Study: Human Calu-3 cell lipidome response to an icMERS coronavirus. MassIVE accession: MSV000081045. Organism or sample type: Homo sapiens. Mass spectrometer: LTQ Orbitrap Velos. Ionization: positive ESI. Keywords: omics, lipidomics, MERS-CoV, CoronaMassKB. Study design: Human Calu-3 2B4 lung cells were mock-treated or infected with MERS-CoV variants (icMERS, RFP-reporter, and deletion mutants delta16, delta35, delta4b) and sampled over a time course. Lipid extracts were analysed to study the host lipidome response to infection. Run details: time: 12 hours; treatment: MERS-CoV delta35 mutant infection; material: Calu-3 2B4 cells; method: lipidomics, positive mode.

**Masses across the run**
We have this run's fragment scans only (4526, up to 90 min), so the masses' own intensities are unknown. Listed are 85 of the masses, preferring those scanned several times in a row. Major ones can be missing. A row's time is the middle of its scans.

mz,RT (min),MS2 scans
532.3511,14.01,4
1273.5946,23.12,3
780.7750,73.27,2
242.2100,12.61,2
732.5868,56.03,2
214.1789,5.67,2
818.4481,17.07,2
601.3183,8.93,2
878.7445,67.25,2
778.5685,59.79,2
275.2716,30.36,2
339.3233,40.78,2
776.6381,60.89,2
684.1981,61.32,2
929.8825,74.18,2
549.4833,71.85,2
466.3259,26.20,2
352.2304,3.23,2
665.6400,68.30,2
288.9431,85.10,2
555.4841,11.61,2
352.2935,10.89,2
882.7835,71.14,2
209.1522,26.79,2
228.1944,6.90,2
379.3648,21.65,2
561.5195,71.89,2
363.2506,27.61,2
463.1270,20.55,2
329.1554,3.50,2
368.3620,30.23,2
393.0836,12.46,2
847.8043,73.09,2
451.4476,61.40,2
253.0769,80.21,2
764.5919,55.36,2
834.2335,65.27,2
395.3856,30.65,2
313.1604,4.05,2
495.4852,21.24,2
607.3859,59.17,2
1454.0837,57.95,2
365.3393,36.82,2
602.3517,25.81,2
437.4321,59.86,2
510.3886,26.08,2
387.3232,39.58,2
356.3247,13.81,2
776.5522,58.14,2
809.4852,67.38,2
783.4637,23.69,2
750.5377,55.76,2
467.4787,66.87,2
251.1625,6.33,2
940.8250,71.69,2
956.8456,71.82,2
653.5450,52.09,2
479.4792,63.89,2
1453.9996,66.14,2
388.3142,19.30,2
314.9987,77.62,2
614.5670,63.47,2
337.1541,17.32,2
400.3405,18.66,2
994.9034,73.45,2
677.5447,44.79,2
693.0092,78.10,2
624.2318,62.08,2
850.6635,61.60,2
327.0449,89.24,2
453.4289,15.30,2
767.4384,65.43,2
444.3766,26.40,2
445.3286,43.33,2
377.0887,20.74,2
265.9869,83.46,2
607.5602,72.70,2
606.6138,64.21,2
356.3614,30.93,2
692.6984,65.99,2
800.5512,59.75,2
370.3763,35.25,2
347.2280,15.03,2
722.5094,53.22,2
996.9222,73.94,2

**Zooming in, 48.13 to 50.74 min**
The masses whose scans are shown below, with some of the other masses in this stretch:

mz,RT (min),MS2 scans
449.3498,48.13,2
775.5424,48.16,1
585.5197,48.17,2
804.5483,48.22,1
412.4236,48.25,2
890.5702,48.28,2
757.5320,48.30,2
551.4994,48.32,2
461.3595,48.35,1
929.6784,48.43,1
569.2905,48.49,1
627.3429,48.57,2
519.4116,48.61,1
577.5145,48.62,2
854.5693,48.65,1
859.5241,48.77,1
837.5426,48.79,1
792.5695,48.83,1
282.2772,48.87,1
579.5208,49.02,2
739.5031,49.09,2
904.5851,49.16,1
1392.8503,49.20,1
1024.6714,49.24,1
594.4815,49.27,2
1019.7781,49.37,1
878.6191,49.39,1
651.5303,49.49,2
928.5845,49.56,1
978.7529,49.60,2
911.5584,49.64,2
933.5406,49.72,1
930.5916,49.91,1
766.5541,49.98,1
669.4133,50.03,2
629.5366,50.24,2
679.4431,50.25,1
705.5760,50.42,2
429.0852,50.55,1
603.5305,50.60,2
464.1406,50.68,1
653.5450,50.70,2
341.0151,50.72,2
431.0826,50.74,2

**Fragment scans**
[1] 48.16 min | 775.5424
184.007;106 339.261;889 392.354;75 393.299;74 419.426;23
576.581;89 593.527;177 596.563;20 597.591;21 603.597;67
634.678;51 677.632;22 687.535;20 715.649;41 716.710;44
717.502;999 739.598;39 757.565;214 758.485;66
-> Ion C42H80O10P+, likely [M+H]+ of C42H79O10P; structure open. A better scan would help confirm this. Confidence 0.71.
Fragment ions: 393.299 C24H41O4+ | 717.502 C39H74O9P+

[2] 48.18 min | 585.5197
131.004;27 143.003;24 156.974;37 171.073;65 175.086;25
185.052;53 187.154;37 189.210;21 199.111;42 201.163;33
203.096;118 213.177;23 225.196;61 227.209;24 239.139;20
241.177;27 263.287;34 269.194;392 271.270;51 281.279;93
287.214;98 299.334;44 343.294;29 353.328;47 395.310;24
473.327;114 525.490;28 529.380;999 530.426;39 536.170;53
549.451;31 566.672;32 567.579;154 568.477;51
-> Tentative composition C39H69O3+. Another ion of the same compound would help confirm this. Much of the strong signal is not assigned to this ion.

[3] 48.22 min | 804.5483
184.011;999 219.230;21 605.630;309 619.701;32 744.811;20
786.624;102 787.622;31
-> Tentative composition C46H79NO8P+. A better scan would help confirm this. Much of the strong signal is not assigned to this ion.

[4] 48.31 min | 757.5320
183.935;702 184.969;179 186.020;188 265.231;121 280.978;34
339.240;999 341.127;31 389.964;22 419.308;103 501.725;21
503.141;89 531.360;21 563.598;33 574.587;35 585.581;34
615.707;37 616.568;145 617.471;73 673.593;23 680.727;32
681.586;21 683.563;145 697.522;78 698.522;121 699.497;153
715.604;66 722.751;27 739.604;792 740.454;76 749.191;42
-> Tentative composition C42H78O9P+. A better scan would help confirm this.

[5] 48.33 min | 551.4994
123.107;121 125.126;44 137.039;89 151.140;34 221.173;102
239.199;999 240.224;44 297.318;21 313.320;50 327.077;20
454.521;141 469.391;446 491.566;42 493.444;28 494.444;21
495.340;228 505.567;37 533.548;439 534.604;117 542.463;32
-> Tentative composition C35H67O4+.

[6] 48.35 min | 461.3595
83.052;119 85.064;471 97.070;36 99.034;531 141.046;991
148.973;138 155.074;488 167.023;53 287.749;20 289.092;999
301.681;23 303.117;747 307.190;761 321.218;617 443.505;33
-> Composition C29H49O4+; not identified further. A better scan would help confirm this. Much of the strong signal is not assigned to this ion.

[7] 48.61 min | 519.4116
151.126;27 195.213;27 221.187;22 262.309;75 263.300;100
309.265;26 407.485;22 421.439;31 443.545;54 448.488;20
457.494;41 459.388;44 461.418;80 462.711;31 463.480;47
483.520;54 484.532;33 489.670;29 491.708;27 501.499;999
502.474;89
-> Tentative composition C31H55N2O4+. A better scan would help confirm this.

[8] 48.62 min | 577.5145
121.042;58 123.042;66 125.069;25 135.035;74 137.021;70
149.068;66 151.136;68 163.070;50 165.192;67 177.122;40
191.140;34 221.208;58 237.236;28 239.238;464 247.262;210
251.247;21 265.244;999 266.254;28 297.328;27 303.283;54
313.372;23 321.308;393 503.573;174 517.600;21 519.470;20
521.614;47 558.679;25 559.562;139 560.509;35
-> Composition C37H69O4+; not identified further. A better scan would help confirm this.

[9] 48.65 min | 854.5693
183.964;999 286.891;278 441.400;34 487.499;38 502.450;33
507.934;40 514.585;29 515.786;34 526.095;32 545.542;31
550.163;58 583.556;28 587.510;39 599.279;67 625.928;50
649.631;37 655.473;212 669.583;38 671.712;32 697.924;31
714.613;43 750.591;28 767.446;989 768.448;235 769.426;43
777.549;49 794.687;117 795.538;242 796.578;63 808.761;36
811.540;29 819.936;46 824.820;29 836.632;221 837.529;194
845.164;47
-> Tentative composition C43H85NO13P+. A better scan would help confirm this.

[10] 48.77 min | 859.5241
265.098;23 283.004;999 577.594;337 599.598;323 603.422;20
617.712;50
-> Tentatively the lipid PI 34:1 (C43H81O13P, [M+Na]+). A better scan would help confirm this. Confidence 0.64.

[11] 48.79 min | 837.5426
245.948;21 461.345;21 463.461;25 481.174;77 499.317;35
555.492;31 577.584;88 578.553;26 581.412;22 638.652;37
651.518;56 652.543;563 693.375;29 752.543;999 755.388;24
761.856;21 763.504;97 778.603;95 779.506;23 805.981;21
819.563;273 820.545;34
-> Comes out with scan 10, and the two masses fit one molecule, C43H81O13P, as [M+Na]+ there and [M+H]+ here. Tentatively the lipid PI 34:1 (C43H81O13P, [M+H]+). Another ion of the same compound would help confirm this. Confidence 0.58.
Fragment ions: 651.518 C39H71O7+ | 752.543 C43H76O10+•

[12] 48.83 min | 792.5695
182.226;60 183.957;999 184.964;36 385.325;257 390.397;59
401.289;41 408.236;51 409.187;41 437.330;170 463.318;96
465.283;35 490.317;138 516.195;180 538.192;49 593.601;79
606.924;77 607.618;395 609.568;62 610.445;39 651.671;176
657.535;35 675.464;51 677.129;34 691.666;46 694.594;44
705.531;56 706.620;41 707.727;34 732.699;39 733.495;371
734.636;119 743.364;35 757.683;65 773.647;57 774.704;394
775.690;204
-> Tentative composition C42H83NO10P+.

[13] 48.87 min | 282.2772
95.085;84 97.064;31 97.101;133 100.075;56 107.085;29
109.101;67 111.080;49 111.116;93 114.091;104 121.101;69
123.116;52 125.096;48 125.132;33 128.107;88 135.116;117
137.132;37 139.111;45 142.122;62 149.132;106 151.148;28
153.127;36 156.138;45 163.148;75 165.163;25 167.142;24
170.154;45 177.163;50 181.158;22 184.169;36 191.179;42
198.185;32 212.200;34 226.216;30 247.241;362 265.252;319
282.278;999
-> Tentatively the lipid FA 18:1 amide (C18H35NO, [M+H]+). Confidence 0.61.
Fragment ions: 95.085 C7H11+ | 97.064 C6H9O+ | 97.101 C7H13+ | 100.075 C5H10NO+ | 107.085 C8H11+ | 109.101 C8H13+ | 111.080 C7H11O+ | 111.116 C8H15+ | 114.091 C6H12NO+ | 121.101 C9H13+ | 123.116 C9H15+ | 125.096 C8H13O+ | 125.132 C9H17+ | 128.107 C7H14NO+ | 135.116 C10H15+ | 137.132 C10H17+ | 139.111 C9H15O+ | 142.122 C8H16NO+ | 149.132 C11H17+ | 151.148 C11H19+ | 153.127 C10H17O+ | 156.138 C9H18NO+ | 165.163 C12H21+ | 167.142 C11H19O+ | 170.154 C10H20NO+ | 181.158 C12H21O+ | 184.169 C11H22NO+ | 198.185 C12H24NO+ | 212.200 C13H26NO+ | 226.216 C14H28NO+ | 247.241 C18H31+ | 265.252 C18H33O+ | 282.278 C18H36NO+ (precursor)

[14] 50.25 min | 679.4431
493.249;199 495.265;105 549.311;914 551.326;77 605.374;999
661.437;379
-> Mass differences fit H2O to 661.437. Candidate ion formulas, none certain: C42H64O5P+ 0.26.

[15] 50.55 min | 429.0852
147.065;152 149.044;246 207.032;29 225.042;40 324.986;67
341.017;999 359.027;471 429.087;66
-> Reads as siloxane background ion. Confidence 0.95.

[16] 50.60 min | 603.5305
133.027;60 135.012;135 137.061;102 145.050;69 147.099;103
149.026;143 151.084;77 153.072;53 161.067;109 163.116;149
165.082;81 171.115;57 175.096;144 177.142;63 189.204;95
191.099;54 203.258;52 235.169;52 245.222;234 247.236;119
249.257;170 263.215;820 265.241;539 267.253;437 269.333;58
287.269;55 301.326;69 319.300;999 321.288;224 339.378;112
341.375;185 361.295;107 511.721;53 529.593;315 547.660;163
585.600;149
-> Tentative composition C39H71O4+.

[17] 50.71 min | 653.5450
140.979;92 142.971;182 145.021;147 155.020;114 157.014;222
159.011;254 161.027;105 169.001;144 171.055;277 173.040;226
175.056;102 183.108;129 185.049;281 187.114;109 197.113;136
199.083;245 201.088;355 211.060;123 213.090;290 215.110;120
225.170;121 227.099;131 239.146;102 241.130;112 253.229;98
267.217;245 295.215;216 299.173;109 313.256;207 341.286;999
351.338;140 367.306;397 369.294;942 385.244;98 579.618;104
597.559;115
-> Composition C43H73O4+; not identified further. A better scan would help confirm this. Much of the strong signal is not assigned to this ion.

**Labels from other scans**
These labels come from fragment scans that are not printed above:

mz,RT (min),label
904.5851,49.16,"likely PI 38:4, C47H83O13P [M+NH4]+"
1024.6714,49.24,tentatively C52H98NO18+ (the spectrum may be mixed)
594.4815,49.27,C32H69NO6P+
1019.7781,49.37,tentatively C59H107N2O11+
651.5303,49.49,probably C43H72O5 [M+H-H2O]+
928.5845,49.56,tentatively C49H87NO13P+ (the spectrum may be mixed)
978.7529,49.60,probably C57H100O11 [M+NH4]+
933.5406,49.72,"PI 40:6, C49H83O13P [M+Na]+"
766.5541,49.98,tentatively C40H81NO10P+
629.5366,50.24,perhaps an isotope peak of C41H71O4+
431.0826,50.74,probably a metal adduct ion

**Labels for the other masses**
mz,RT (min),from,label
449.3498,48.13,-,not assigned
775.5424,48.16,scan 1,probably C42H79O10P [M+H]+
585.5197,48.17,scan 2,tentatively C39H69O3+ (the spectrum may be mixed)
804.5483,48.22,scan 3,tentatively C46H79NO8P+ (the spectrum may be mixed)
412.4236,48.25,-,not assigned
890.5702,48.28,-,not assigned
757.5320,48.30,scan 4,tentatively C42H78O9P+
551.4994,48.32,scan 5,tentatively C35H67O4+
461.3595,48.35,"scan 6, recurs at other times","probably C29H49O4+ (the spectrum may be mixed) (perhaps background, or a peak's tail)"
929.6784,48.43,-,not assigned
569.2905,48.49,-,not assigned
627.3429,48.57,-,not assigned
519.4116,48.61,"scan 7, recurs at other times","tentatively C31H55N2O4+ (perhaps background, or a peak's tail)"
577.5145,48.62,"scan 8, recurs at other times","probably C37H69O4+ (perhaps background, or a peak's tail)"
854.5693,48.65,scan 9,tentatively C43H85NO13P+
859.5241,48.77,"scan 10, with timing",probably [M+Na]+ of the molecule that gives 837.5426 (tentatively PI 34:1)
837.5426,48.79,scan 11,"tentatively PI 34:1, C43H81O13P [M+H]+"
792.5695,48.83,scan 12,tentatively C42H83NO10P+
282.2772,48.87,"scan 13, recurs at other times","tentatively FA 18:1 amide, C18H35NO [M+H]+, usually a lab contaminant (perhaps background, or a peak's tail)"
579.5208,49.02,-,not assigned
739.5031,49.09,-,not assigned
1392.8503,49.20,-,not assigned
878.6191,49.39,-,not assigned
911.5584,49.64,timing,probably [M+H]+ of the molecule that gives 933.5406 (PI 40:6)
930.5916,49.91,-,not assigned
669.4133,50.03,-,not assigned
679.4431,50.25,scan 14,not assigned
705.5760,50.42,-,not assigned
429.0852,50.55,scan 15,probably a siloxane background ion
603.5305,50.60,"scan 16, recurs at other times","tentatively C39H71O4+ (perhaps background, or a peak's tail)"
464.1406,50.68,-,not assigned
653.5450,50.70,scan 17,probably C43H73O4+ (the spectrum may be mixed)
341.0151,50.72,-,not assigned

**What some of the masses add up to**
- At 48.79 min, 2 masses probably come from one molecule, tentatively PI 34:1 (C43H81O13P): 837.5426 [M+H]+ and 859.5241 [M+Na]+.
- At 49.72 min, 2 masses probably come from one molecule, PI 40:6 (C49H83O13P): 933.5406 [M+Na]+ and 911.5584 [M+H]+.